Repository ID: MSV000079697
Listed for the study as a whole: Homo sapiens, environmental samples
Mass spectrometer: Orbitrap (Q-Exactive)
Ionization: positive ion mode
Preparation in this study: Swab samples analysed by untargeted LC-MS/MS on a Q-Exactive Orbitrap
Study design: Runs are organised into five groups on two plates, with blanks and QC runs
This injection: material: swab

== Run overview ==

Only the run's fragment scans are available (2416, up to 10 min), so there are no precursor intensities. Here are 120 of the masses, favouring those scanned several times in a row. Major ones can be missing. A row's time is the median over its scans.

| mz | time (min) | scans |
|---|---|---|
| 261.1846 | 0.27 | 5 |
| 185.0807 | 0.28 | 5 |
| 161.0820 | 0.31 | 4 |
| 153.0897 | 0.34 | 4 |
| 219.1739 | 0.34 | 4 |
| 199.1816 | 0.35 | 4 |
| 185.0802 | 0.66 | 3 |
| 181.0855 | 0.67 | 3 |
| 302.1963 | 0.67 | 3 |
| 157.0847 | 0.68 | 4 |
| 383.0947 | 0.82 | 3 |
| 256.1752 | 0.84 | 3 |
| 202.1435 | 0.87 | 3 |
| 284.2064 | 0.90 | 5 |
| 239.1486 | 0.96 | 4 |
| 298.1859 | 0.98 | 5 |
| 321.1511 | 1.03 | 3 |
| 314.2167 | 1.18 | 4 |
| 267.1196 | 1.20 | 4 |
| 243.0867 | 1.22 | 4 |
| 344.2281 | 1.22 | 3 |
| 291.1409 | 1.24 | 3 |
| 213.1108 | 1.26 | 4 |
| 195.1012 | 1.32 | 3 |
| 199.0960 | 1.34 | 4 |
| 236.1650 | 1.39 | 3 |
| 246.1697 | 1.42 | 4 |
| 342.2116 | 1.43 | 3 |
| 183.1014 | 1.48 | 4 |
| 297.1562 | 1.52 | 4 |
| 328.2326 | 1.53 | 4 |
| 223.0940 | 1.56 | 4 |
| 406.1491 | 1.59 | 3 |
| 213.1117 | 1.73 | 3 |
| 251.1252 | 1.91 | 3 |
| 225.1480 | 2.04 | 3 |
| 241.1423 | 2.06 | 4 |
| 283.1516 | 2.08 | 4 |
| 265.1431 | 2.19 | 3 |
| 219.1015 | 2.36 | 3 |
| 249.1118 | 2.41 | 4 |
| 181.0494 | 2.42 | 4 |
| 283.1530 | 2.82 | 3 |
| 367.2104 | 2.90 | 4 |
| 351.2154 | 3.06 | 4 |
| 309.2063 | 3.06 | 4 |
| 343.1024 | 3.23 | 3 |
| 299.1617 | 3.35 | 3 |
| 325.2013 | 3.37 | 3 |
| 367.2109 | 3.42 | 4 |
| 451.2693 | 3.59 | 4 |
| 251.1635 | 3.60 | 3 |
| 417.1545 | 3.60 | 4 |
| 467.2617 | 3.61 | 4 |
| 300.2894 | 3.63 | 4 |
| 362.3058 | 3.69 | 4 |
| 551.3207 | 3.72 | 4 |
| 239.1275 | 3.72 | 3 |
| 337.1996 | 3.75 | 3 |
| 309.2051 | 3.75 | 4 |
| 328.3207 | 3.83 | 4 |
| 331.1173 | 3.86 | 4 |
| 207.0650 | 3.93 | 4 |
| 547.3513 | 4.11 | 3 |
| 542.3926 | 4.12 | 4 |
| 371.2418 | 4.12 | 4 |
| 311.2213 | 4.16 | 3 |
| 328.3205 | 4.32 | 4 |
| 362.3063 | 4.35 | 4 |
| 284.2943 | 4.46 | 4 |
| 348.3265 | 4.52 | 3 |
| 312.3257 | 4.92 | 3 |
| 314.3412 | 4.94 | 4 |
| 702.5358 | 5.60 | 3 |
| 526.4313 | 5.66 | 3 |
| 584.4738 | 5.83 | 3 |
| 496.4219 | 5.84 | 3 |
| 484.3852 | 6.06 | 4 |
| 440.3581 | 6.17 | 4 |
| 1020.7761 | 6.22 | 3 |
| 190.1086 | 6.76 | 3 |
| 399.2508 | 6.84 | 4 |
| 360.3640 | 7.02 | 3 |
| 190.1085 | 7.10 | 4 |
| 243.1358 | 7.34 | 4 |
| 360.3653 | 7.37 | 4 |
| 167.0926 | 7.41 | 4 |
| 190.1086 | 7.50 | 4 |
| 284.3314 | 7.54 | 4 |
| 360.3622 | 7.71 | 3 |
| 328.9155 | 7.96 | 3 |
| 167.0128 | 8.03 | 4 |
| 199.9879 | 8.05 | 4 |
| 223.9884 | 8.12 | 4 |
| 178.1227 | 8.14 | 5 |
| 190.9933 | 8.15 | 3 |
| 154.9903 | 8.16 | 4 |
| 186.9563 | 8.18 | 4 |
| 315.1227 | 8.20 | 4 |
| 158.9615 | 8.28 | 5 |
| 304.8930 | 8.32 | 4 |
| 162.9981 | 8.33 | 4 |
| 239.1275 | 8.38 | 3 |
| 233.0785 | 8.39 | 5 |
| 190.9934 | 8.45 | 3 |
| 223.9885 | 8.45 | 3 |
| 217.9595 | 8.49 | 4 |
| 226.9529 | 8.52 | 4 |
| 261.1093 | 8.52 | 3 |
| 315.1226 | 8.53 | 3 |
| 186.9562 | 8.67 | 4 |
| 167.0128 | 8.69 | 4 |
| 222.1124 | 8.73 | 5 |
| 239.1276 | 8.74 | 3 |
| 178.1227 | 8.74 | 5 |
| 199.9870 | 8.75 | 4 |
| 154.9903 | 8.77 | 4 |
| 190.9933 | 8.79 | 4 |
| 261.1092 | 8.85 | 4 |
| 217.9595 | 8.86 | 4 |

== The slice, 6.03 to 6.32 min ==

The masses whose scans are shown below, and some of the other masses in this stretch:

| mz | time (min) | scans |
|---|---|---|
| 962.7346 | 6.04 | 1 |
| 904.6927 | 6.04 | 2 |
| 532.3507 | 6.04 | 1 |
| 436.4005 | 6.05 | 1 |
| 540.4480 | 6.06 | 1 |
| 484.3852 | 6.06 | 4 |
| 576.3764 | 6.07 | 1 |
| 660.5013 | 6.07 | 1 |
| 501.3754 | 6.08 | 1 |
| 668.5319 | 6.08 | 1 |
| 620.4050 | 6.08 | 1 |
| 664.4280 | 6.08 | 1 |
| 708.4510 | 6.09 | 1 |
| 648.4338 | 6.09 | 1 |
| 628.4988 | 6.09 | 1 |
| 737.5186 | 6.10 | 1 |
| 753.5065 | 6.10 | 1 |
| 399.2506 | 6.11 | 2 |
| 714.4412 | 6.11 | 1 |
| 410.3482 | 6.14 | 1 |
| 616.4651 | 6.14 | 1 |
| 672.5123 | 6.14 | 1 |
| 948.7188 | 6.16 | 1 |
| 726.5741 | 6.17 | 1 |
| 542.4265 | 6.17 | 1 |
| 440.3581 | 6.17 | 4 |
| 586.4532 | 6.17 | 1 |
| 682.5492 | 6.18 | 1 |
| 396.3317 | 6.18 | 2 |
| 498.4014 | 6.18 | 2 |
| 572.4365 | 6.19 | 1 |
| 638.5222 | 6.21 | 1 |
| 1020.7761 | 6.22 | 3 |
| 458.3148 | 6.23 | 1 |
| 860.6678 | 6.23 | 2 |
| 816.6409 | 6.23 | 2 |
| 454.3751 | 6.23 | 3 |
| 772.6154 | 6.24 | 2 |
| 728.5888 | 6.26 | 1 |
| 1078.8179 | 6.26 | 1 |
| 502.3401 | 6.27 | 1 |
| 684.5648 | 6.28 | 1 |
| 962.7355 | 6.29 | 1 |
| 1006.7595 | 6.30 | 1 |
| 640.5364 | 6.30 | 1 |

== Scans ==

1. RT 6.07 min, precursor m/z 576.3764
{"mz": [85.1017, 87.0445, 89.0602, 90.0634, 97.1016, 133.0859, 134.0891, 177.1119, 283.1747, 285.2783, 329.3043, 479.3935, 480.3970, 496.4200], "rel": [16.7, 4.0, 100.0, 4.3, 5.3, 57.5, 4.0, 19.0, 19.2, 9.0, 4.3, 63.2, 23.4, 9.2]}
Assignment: [M+NH4]+ of C26H54O10S; a weak lead is CCCCCCCCCCCCCCOCCOCCOCCOCCOCCOCCOS(=O)(=O)O or something close to it. Estimated probability 0.54. Likely class: Organic sulfuric acids and derivatives.
Peak assignments: 479.3935: C26H55O7+ loss of H3NO3S; 329.3043: C20H41O3+; 285.2783: C18H37O2+; 283.1747: C12H27O7+; 177.1119: C8H17O4+; 97.1016: C7H13+; 89.0602: C4H9O2+; 85.1017: C6H13+

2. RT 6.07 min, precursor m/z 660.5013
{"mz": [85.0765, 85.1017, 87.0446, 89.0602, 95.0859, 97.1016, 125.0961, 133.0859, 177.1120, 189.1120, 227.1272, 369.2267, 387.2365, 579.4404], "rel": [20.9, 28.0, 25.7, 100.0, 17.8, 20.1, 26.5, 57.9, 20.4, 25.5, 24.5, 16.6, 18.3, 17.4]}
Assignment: Ion formula probably C34H71NNaO9+. Another ion of the same compound would help confirm this. Estimated probability 0.86.
Peak assignments: 387.2365: C18H36NaO7+; 227.1272: C12H19O4+; 189.1120: C9H17O4+; 125.0961: C8H13O+; 97.1016: C7H13+; 95.0859: C7H11+; 87.0446: C4H7O2+; 85.1017: C6H13+

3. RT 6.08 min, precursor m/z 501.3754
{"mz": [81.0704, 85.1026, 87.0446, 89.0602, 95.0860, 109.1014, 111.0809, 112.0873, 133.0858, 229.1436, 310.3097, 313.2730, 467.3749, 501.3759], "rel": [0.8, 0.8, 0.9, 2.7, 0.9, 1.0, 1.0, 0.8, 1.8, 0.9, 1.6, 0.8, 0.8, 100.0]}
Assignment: Likely formula C26H54O7 ([M+Na]+, ion C26H54NaO7+). Another ion of the same compound would help confirm this. Estimated probability 0.83.
Peak assignments: 501.3759: C26H54NaO7+ precursor; 313.2730: C19H37O3+; 229.1436: C12H21O4+; 111.0809: C7H11O+; 109.1014: C8H13+; 95.0860: C7H11+; 87.0446: C4H7O2+; 81.0704: C6H9+

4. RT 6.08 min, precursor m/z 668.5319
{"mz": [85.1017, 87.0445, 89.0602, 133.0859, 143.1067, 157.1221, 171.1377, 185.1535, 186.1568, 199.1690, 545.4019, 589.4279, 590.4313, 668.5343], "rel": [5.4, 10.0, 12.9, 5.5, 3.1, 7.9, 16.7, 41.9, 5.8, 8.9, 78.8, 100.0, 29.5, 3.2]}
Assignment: Ion formula probably C35H74NO10+. This scan alone may not settle the call. Some main peaks are unassigned, so the spectrum may be mixed.

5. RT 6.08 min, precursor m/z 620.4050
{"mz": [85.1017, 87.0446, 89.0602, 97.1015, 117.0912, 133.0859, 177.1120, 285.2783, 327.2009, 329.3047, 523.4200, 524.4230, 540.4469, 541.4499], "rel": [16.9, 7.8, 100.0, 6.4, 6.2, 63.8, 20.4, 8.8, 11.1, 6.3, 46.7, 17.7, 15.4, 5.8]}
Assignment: [M+NH4]+ of C28H58O11S; probably CCCCCCCCCCCCCCOCCOCCOCCOCCOCCOCCOCCOS(=O)(=O)O or a near isomer. Estimated probability 0.71. Likely class: Organic sulfuric acids and derivatives.
Peak assignments: 523.4200: C28H59O8+ loss of H3NO3S; 329.3047: C20H41O3+; 285.2783: C18H37O2+; 177.1120: C8H17O4+; 117.0912: C6H13O2+; 97.1015: C7H13+; 89.0602: C4H9O2+; 87.0446: C4H7O2+; 85.1017: C6H13+

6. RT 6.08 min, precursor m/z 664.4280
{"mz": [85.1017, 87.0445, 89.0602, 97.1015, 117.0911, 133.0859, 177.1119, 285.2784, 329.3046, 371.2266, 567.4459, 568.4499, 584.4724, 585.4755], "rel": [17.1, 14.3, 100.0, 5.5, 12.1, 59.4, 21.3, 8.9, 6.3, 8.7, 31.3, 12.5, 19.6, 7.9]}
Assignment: [M+NH4]+ of C30H62O12S; a weak lead is CCCCCCCCCCCCCCOCCOCCOCCOCCOCCOCCOCCOCCOS(=O)(=O)O or something close to it. Estimated probability 0.68. Likely class: Organic sulfuric acids and derivatives.
Peak assignments: 567.4459: C30H63O9+ loss of H3NO3S; 371.2266: C16H35O9+; 329.3046: C20H41O3+; 285.2784: C18H37O2+; 177.1119: C8H17O4+; 117.0911: C6H13O2+; 97.1015: C7H13+; 89.0602: C4H9O2+; 87.0445: C4H7O2+; 85.1017: C6H13+

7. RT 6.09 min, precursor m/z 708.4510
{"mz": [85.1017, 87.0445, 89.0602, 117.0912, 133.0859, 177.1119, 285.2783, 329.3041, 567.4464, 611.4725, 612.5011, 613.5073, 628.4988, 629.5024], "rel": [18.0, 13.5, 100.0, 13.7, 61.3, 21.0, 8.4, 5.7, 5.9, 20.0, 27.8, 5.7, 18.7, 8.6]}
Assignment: Likely formula C32H66O13S ([M+NH4]+, ion C32H70NO13S+). Estimated probability 0.87. Likely class: Organic sulfuric acids and derivatives.
Ranked candidates for C32H66O13S [M+NH4]+: CCCCCCCCCCCCCCOCCOCCOCCOCCOCCOCCOCCOCCOCCOS(=O)(=O)O: 0.50; something else: 0.50
Peak assignments: 611.4725: C32H67O10+ loss of H3NO3S; 567.4464: C30H63O9+ loss of C2H7NO4S; 329.3041: C20H41O3+; 285.2783: C18H37O2+; 177.1119: C8H17O4+; 117.0912: C6H13O2+; 89.0602: C4H9O2+; 87.0445: C4H7O2+; 85.1017: C6H13+

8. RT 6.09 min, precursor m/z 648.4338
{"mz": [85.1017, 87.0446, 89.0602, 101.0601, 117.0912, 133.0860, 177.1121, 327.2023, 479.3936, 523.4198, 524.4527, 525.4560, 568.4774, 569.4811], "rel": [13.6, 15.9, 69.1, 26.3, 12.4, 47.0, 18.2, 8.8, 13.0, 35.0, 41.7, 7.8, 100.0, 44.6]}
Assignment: Neutral losses: SO3 to 568.4774. By mass alone: 117.0912 C6H13O2+, 101.0601 C5H9O2+, 89.0602 C4H9O2+, 87.0446 C4H7O2+, 85.1017 C6H13+. Commonly read as 89.0602 (polyethylene glycol unit), though other structures fit.

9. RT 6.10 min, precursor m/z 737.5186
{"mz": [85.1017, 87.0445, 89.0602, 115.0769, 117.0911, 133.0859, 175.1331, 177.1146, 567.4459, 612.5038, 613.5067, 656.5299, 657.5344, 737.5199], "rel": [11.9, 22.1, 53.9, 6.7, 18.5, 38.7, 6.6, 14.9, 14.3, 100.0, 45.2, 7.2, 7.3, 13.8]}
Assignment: By mass alone: 89.0602 C4H9O2+, 87.0445 C4H7O2+, 85.1017 C6H13+. Commonly read as 89.0602 (polyethylene glycol unit), though other structures fit.

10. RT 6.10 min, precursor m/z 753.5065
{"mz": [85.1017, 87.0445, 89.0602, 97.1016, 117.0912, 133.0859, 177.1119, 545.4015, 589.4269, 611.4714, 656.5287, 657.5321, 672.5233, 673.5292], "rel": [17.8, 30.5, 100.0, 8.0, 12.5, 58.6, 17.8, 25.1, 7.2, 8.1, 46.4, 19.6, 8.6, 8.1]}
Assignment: By mass alone: 117.0912 C6H13O2+, 97.1016 C7H13+, 89.0602 C4H9O2+, 87.0445 C4H7O2+, 85.1017 C6H13+. Commonly read as 89.0602 (polyethylene glycol unit), though other structures fit.

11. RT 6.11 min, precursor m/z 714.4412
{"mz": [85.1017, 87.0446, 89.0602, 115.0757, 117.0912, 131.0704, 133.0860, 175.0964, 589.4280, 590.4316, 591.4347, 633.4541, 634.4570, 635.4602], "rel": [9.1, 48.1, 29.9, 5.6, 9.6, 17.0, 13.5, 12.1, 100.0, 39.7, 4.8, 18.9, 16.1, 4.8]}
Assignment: By mass alone: 115.0757 C6H11O2+, 89.0602 C4H9O2+, 87.0446 C4H7O2+, 85.1017 C6H13+. Commonly read as 89.0602 (polyethylene glycol unit), though other structures fit.

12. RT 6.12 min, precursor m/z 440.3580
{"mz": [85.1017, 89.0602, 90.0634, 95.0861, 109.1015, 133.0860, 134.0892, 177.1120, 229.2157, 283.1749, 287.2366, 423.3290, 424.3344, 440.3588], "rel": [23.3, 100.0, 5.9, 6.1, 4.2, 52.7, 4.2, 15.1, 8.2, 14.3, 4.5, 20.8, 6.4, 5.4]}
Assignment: [M+NH4]+ of C22H46O7; a weak lead is CCCCCCCCCCOCCOCCOCCOCCOCCOCCO or something close to it. Estimated probability 0.51. Likely class: Organooxygen compounds.
Ranked candidates for C22H46O7 [M+NH4]+: CCCCCCCCCCOCCOCCOCCOCCOCCOCCO: 0.27; CC(C)CCCCCCCOCCOCCOCCOCCOCCOCCO: 0.06; something else: 0.67
Peak assignments: 440.3588: C22H50NO7+ precursor; 283.1749: C12H27O7+ loss of C10H23N; 229.2157: C14H29O2+; 177.1120: C8H17O4+; 109.1015: C8H13+; 95.0861: C7H11+; 89.0602: C4H9O2+; 85.1017: C6H13+

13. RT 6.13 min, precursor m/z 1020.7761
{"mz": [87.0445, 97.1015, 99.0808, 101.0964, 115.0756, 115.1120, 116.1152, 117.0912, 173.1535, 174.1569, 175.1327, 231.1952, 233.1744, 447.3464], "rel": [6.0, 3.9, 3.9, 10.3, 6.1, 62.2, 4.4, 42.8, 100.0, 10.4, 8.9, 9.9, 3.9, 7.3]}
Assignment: Ion formula probably C52H110NO17+. Estimated probability 0.64.
Ranked candidates for C52H106O17 [M+NH4]+: CCCCOCC(C)OCC(C)OCC(C)OCC(C)OCC(C)OCC(C)OCC(C)OCC(C)OCC(C)OCC(C)OCC(C)OCC(C)OCC(C)OCC(C)OCC(C)OCC(C)O: 0.48; something else: 0.52
Peak assignments: 447.3464: C28H47O4+; 231.1952: C13H27O3+; 175.1327: C9H19O3+; 173.1535: C10H21O2+; 117.0912: C6H13O2+; 115.1120: C7H15O+; 115.0756: C6H11O2+; 101.0964: C6H13O+; 87.0445: C4H7O2+

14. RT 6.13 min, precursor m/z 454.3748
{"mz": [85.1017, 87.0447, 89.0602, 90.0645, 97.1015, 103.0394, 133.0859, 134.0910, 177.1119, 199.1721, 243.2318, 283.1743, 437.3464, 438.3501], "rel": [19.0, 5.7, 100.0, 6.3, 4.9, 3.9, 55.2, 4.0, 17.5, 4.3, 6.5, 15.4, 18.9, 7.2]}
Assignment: [M+NH4]+ of C23H48O7; a weak lead is CCCCCCCCCCCOCCOCCOCCOCCOCCOCCO or something close to it. Estimated probability 0.66. Likely class: Organooxygen compounds.
Peak assignments: 437.3464: C23H49O7+ loss of NH3; 283.1743: C12H27O7+ loss of C11H25N; 243.2318: C15H31O2+; 177.1119: C8H17O4+; 97.1015: C7H13+; 89.0602: C4H9O2+; 87.0447: C4H7O2+; 85.1017: C6H13+

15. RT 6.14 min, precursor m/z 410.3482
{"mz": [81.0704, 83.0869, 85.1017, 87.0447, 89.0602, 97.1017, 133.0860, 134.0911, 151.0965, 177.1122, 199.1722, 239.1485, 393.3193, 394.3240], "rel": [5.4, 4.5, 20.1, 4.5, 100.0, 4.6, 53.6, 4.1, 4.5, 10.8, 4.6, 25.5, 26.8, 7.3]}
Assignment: [M+NH4]+ of C21H44O6; a weak lead is 2-[2-[2-[2-(2-undecoxyethoxy)ethoxy]ethoxy]ethoxy]ethanol, CCCCCCCCCCCOCCOCCOCCOCCOCCO or something close to it. Estimated probability 0.65. Likely class: Organooxygen compounds.
Peak assignments: 393.3193: C21H45O6+ loss of NH3; 239.1485: C10H23O6+ loss of C11H25N; 151.0965: C6H15O4+; 97.1017: C7H13+; 87.0447: C4H7O2+; 85.1017: C6H13+; 81.0704: C6H9+

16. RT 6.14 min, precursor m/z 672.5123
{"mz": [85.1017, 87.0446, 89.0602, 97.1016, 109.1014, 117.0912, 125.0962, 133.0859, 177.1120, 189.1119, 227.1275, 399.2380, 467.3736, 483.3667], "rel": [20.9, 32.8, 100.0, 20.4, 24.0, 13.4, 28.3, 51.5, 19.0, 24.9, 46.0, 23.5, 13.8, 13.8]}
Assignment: By mass alone: 117.0912 C6H13O2+, 109.1014 C8H13+, 97.1016 C7H13+, 89.0602 C4H9O2+, 87.0446 C4H7O2+, 85.1017 C6H13+. Commonly read as 89.0602 (polyethylene glycol unit), though other structures fit.

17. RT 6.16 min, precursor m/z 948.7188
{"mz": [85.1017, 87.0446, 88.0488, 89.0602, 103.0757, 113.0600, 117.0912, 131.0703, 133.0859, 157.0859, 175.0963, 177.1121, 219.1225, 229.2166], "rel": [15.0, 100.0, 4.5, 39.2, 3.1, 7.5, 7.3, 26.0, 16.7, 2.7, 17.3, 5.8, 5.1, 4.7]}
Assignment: Likely formula C48H98O16 ([M+NH4]+, ion C48H102NO16+). Estimated probability 0.82.
Ranked candidates for C48H98O16 [M+NH4]+: CCCCCCCCCCCCCCCCCCOCCOCCOCCOCCOCCOCCOCCOCCOCCOCCOCCOCCOCCOCCOCCO: 0.48; something else: 0.52
Peak assignments: 229.2166: C14H29O2+; 219.1225: C10H19O5+; 177.1121: C8H17O4+; 175.0963: C8H15O4+; 131.0703: C6H11O3+; 117.0912: C6H13O2+; 113.0600: C6H9O2+; 89.0602: C4H9O2+; 87.0446: C4H7O2+; 85.1017: C6H13+

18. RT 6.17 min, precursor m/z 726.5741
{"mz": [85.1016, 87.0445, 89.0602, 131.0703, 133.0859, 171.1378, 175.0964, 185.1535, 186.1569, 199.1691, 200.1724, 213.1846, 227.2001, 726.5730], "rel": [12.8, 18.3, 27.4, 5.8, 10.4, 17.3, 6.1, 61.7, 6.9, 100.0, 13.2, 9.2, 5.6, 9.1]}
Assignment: [M+NH4]+ of C38H76O11; a weak lead is CCCCCCCCCCOCCOCCOCCOCCOCCOCCOCCOCCOCCOC(=O)CCCCCCCCC or something close to it. Estimated probability 0.61.
Peak assignments: 726.5730: C38H80NO11+ precursor; 227.2001: C14H27O2+; 213.1846: C13H25O2+; 199.1691: C12H23O2+; 185.1535: C11H21O2+; 175.0964: C8H15O4+; 171.1378: C10H19O2+; 131.0703: C6H11O3+; 87.0445: C4H7O2+; 85.1016: C6H13+

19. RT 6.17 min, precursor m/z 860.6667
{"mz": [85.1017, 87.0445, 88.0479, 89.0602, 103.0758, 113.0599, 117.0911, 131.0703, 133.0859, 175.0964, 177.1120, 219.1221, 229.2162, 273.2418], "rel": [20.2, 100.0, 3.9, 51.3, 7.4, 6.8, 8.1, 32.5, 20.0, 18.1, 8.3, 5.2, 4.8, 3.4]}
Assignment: Ion formula probably C44H94NO14+. This scan alone may not settle the call. Estimated probability 0.73.
Peak assignments: 229.2162: C14H29O2+; 219.1221: C10H19O5+; 177.1120: C8H17O4+; 175.0964: C8H15O4+; 131.0703: C6H11O3+; 117.0911: C6H13O2+; 113.0599: C6H9O2+; 103.0758: C5H11O2+; 89.0602: C4H9O2+; 87.0445: C4H7O2+; 85.1017: C6H13+

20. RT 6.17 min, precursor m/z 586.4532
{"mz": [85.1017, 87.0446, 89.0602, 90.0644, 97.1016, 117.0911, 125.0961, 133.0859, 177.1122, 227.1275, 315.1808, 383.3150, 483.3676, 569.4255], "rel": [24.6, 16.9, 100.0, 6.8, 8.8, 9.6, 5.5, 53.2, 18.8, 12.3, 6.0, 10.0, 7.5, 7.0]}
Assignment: [M+NH4]+ of C29H60O10; a weak lead is CCCCCCCCCCCOCCOCCOCCOCCOCCOCCOCCOCCOCCO or something close to it. Estimated probability 0.58. Likely class: Organooxygen compounds.
Peak assignments: 569.4255: C29H61O10+ loss of NH3; 483.3676: C28H51O6+; 315.1808: C16H27O6+; 227.1275: C12H19O4+; 177.1122: C8H17O4+; 125.0961: C8H13O+; 117.0911: C6H13O2+; 97.1016: C7H13+; 89.0602: C4H9O2+; 87.0446: C4H7O2+; 85.1017: C6H13+

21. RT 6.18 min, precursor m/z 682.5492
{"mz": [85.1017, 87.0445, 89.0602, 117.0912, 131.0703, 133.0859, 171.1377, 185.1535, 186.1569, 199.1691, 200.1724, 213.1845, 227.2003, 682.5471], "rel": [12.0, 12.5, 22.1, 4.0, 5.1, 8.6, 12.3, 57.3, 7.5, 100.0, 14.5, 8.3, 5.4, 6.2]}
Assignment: By mass alone: 89.0602 C4H9O2+, 87.0445 C4H7O2+, 85.1017 C6H13+. Commonly read as 89.0602 (polyethylene glycol unit), though other structures fit.

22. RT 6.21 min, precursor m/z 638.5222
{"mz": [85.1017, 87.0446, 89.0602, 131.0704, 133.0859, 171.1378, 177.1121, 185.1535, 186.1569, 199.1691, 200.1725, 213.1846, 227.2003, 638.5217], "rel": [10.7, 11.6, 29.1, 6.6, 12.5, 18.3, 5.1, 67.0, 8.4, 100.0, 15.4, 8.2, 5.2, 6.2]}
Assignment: Ion formula probably C34H72NO9+. This scan alone may not settle the call. Estimated probability 0.73.
Ranked candidates for C34H68O9 [M+NH4]+: CCCCCCCCCCCCCCCCCC(=O)OCCOCCOCCOCCOCCOCCOCCOCC: 0.39; CCCCCCCCC=CCCCCCCCCOCCOCCOCCOCCOCCOCCOCCOCCO: 0.04; something else: 0.57
Peak assignments: 638.5217: C34H72NO9+ precursor; 227.2003: C14H27O2+; 213.1846: C13H25O2+; 199.1691: C12H23O2+; 185.1535: C11H21O2+; 171.1378: C10H19O2+; 131.0704: C6H11O3+; 87.0446: C4H7O2+; 85.1017: C6H13+

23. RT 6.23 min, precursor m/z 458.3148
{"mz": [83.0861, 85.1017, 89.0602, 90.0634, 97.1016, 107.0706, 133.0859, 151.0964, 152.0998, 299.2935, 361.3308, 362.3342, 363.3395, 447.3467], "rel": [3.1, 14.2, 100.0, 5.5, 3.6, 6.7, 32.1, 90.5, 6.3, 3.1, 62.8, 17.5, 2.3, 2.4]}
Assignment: [M+NH4]+ of C21H44O7S; probably 2-[2-(2-pentadecoxyethoxy)ethoxy]ethyl hydrogen sulfate, CCCCCCCCCCCCCCCOCCOCCOCCOS(=O)(=O)O or a near isomer. Estimated probability 0.71. Likely class: Organic sulfuric acids and derivatives.
Peak assignments: 361.3308: C21H45O4+ loss of H3NO3S; 151.0964: C6H15O4+; 107.0706: C4H11O3+; 89.0602: C4H9O2+; 85.1017: C6H13+

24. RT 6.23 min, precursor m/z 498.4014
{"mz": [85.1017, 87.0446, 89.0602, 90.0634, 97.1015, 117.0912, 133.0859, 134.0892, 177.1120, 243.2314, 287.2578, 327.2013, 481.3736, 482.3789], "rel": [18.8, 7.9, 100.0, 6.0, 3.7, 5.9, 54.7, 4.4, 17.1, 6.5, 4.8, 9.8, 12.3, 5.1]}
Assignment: [M+NH4]+ of C25H52O8; a weak lead is CCCCCCCCCCCOCCOCCOCCOCCOCCOCCOCCO or something close to it. Estimated probability 0.56. Likely class: Organooxygen compounds.
Peak assignments: 481.3736: C25H53O8+ loss of NH3; 327.2013: C14H31O8+ loss of C11H25N; 243.2314: C15H31O2+; 177.1120: C8H17O4+; 117.0912: C6H13O2+; 89.0602: C4H9O2+; 87.0446: C4H7O2+; 85.1017: C6H13+

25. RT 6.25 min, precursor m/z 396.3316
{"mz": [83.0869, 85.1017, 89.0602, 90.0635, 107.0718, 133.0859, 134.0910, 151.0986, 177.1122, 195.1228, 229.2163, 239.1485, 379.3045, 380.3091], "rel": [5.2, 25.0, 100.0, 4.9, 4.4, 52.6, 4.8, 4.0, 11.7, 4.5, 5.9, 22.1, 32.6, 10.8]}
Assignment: [M+NH4]+ of C20H42O6; a weak lead is 2-[2-[2-[2-(2-decoxyethoxy)ethoxy]ethoxy]ethoxy]ethanol, CCCCCCCCCCOCCOCCOCCOCCOCCO or something close to it. Estimated probability 0.52. Likely class: Organooxygen compounds.
Ranked candidates for C20H42O6 [M+NH4]+: 2-[2-[2-[2-(2-decoxyethoxy)ethoxy]ethoxy]ethoxy]ethanol, CCCCCCCCCCOCCOCCOCCOCCOCCO: 0.32; CCCCC(C)CCCCOCCOCCOCCOCCOCCO: 0.06; CCCCCCC(C)CCOCCOCCOCCOCCOCCO: 0.05; CC(C)CCCCCCCOCCOCCOCCOCCOCCO: 0.04; CCCCCC(C)CCCOCCOCCOCCOCCOCCO: 0.04; something else: 0.49
Peak assignments: 379.3045: C20H43O6+ loss of NH3; 239.1485: C10H23O6+ loss of C10H23N; 195.1228: C8H19O5+; 177.1122: C8H17O4+; 89.0602: C4H9O2+; 85.1017: C6H13+

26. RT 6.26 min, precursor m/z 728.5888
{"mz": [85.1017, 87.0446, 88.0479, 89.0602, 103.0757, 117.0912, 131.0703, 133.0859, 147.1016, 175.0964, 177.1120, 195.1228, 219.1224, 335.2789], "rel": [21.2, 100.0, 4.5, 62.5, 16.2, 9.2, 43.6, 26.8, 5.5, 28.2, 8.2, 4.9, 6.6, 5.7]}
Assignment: Likely formula C38H78O11 ([M+NH4]+, ion C38H82NO11+). Estimated probability 0.80. Likely class: Organooxygen compounds. This scan alone may not settle the call.
Ranked candidates for C38H78O11 [M+NH4]+: CCCCCCCCOC(C)COC(C)COC(C)COC(C)COC(C)COC(C)COC(C)COC(C)COC(C)COC(C)CO: 0.11; CCCCCCCCOCC(C)OCC(C)OCC(C)OCC(C)OCC(C)OCC(C)OCC(C)OCC(C)OCC(C)OCC(C)O (in silico): 0.09; something else: 0.80
Peak assignments: 335.2789: C18H39O5+; 219.1224: C10H19O5+; 195.1228: C8H19O5+; 175.0964: C8H15O4+; 147.1016: C7H15O3+; 131.0703: C6H11O3+; 117.0912: C6H13O2+; 103.0757: C5H11O2+; 87.0446: C4H7O2+; 85.1017: C6H13+

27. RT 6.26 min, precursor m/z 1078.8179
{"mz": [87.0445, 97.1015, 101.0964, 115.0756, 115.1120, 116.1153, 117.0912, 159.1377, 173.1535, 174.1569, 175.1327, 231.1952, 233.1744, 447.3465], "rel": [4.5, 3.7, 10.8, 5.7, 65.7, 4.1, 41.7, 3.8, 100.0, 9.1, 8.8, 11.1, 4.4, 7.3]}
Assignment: By mass alone: 115.1120 C7H15O+, 115.0756 C6H11O2+, 101.0964 C6H13O+.

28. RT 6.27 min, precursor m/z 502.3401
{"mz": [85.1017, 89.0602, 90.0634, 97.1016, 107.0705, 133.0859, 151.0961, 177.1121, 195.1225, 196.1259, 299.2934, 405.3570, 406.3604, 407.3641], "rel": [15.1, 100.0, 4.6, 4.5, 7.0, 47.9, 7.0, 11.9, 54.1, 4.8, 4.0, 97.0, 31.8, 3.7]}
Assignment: [M+NH4]+ of C23H48O8S; a weak lead is CCCCCCCCCCCCCCCOCCOCCOCCOCCOS(=O)(=O)O or something close to it. Estimated probability 0.65. Likely class: Organic sulfuric acids and derivatives.
Peak assignments: 405.3570: C23H49O5+ loss of H3NO3S; 299.2934: C19H39O2+; 195.1225: C8H19O5+; 177.1121: C8H17O4+; 151.0961: C6H15O4+; 107.0705: C4H11O3+; 97.1016: C7H13+; 89.0602: C4H9O2+; 85.1017: C6H13+

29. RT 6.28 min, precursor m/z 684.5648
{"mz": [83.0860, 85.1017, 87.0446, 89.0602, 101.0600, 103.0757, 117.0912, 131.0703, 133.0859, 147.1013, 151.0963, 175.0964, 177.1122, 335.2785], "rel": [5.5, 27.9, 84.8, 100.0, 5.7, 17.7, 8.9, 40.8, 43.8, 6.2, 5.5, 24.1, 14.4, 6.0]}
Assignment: Ion formula probably C36H78NO10+. This scan alone may not settle the call. Estimated probability 0.54.
Ranked candidates for C36H74O10 [M+NH4]+: CCCCCCCCCCCCCCCCCCOCCOCCOCCOCCOCCOCCOCCOCCOCCO: 0.25; something else: 0.75
Peak assignments: 335.2785: C18H39O5+; 175.0964: C8H15O4+; 151.0963: C6H15O4+; 147.1013: C7H15O3+; 131.0703: C6H11O3+; 117.0912: C6H13O2+; 103.0757: C5H11O2+; 101.0600: C5H9O2+; 87.0446: C4H7O2+; 85.1017: C6H13+; 83.0860: C6H11+

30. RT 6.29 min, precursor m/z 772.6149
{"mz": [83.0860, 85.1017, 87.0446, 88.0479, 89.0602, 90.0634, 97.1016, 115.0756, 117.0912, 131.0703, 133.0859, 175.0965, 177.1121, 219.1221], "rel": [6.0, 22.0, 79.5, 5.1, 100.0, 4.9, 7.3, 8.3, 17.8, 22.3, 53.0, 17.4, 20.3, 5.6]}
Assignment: [M+NH4]+ of C40H82O12; a weak lead is CCCCCCCCCCCCCCCCCCOCCOCCOCCOCCOCCOCCOCCOCCOCCOCCOCCO or something close to it. Estimated probability 0.52. Likely class: Organooxygen compounds. This scan alone may not settle the call.
Peak assignments: 219.1221: C10H19O5+; 177.1121: C8H17O4+; 175.0965: C8H15O4+; 131.0703: C6H11O3+; 117.0912: C6H13O2+; 115.0756: C6H11O2+; 97.1016: C7H13+; 89.0602: C4H9O2+; 87.0446: C4H7O2+; 85.1017: C6H13+; 83.0860: C6H11+

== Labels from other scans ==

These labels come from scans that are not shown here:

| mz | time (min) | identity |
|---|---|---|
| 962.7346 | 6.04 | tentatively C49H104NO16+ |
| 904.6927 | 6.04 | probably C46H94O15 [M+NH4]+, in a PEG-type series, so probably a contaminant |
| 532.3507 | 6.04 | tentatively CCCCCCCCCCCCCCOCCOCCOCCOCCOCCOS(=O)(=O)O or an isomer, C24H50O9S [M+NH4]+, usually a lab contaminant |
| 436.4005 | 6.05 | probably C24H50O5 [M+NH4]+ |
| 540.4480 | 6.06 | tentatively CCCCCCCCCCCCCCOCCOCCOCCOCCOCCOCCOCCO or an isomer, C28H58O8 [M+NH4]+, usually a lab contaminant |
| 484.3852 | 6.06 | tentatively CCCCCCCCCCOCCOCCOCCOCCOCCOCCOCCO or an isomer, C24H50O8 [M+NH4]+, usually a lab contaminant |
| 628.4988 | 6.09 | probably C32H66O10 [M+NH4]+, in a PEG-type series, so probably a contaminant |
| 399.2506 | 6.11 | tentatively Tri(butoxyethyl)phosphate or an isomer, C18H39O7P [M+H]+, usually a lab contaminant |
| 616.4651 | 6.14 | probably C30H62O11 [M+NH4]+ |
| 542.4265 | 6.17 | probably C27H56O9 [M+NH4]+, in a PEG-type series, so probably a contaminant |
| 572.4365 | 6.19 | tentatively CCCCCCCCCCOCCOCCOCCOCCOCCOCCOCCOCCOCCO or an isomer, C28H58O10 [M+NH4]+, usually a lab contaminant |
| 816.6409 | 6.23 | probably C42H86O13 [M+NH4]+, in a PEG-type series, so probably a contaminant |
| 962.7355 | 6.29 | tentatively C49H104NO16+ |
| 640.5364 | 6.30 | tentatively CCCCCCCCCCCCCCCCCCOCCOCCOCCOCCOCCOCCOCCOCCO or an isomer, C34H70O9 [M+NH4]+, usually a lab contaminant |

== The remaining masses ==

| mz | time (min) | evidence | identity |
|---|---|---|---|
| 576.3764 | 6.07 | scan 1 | tentatively CCCCCCCCCCCCCCOCCOCCOCCOCCOCCOCCOS(=O)(=O)O or an isomer, C26H54O10S [M+NH4]+, usually a lab contaminant |
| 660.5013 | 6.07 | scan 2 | tentatively C34H71NNaO9+ |
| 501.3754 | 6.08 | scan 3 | probably C26H54O7 [M+Na]+ |
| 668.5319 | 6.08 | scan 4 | tentatively C35H74NO10+ (the spectrum may be mixed) |
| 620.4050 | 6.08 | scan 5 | likely CCCCCCCCCCCCCCOCCOCCOCCOCCOCCOCCOCCOS(=O)(=O)O or an isomer, C28H58O11S [M+NH4]+, usually a lab contaminant |
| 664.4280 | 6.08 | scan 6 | tentatively CCCCCCCCCCCCCCOCCOCCOCCOCCOCCOCCOCCOCCOS(=O)(=O)O or an isomer, C30H62O12S [M+NH4]+, usually a lab contaminant |
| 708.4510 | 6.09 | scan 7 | probably C32H66O13S [M+NH4]+ |
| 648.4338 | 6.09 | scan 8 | unknown |
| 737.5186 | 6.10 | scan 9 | unknown |
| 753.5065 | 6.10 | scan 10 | unknown |
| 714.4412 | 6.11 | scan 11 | unknown |
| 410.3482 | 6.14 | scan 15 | tentatively 2-[2-[2-[2-(2-undecoxyethoxy)ethoxy]ethoxy]ethoxy]ethanol or an isomer, C21H44O6 [M+NH4]+, usually a lab contaminant |
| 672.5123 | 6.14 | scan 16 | unknown |
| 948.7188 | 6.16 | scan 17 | probably C48H98O16 [M+NH4]+, in a PEG-type series, so probably a contaminant |
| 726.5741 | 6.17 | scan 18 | tentatively CCCCCCCCCCOCCOCCOCCOCCOCCOCCOCCOCCOCCOC(=O)CCCCCCCCC or an isomer, C38H76O11 [M+NH4]+, usually a lab contaminant |
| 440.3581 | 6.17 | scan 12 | tentatively CCCCCCCCCCOCCOCCOCCOCCOCCOCCO or an isomer, C22H46O7 [M+NH4]+, usually a lab contaminant |
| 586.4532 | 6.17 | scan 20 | tentatively CCCCCCCCCCCOCCOCCOCCOCCOCCOCCOCCOCCOCCO or an isomer, C29H60O10 [M+NH4]+, usually a lab contaminant |
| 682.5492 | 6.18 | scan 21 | unknown |
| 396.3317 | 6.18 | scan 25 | tentatively 2-[2-[2-[2-(2-decoxyethoxy)ethoxy]ethoxy]ethoxy]ethanol or an isomer, C20H42O6 [M+NH4]+, usually a lab contaminant |
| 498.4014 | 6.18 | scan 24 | tentatively CCCCCCCCCCCOCCOCCOCCOCCOCCOCCOCCO or an isomer, C25H52O8 [M+NH4]+, usually a lab contaminant |
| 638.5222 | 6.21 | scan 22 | tentatively C34H72NO9+ |
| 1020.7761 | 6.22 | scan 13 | tentatively C52H110NO17+, in a PEG-type series, so probably a contaminant |
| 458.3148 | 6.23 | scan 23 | likely 2-[2-(2-pentadecoxyethoxy)ethoxy]ethyl hydrogen sulfate or an isomer, C21H44O7S [M+NH4]+, usually a lab contaminant |
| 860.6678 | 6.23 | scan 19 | tentatively C44H94NO14+, in a PEG-type series, so probably a contaminant |
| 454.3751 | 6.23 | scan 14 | tentatively CCCCCCCCCCCOCCOCCOCCOCCOCCOCCO or an isomer, C23H48O7 [M+NH4]+, usually a lab contaminant |
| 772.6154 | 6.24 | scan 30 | tentatively CCCCCCCCCCCCCCCCCCOCCOCCOCCOCCOCCOCCOCCOCCOCCOCCOCCO or an isomer, C40H82O12 [M+NH4]+, usually a lab contaminant |
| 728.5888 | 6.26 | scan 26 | probably C38H78O11 [M+NH4]+, in a PEG-type series, so probably a contaminant |
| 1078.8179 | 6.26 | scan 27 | unknown |
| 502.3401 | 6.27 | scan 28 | tentatively CCCCCCCCCCCCCCCOCCOCCOCCOCCOS(=O)(=O)O or an isomer, C23H48O8S [M+NH4]+, usually a lab contaminant |
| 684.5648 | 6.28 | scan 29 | tentatively C36H78NO10+, in a PEG-type series, so probably a contaminant |
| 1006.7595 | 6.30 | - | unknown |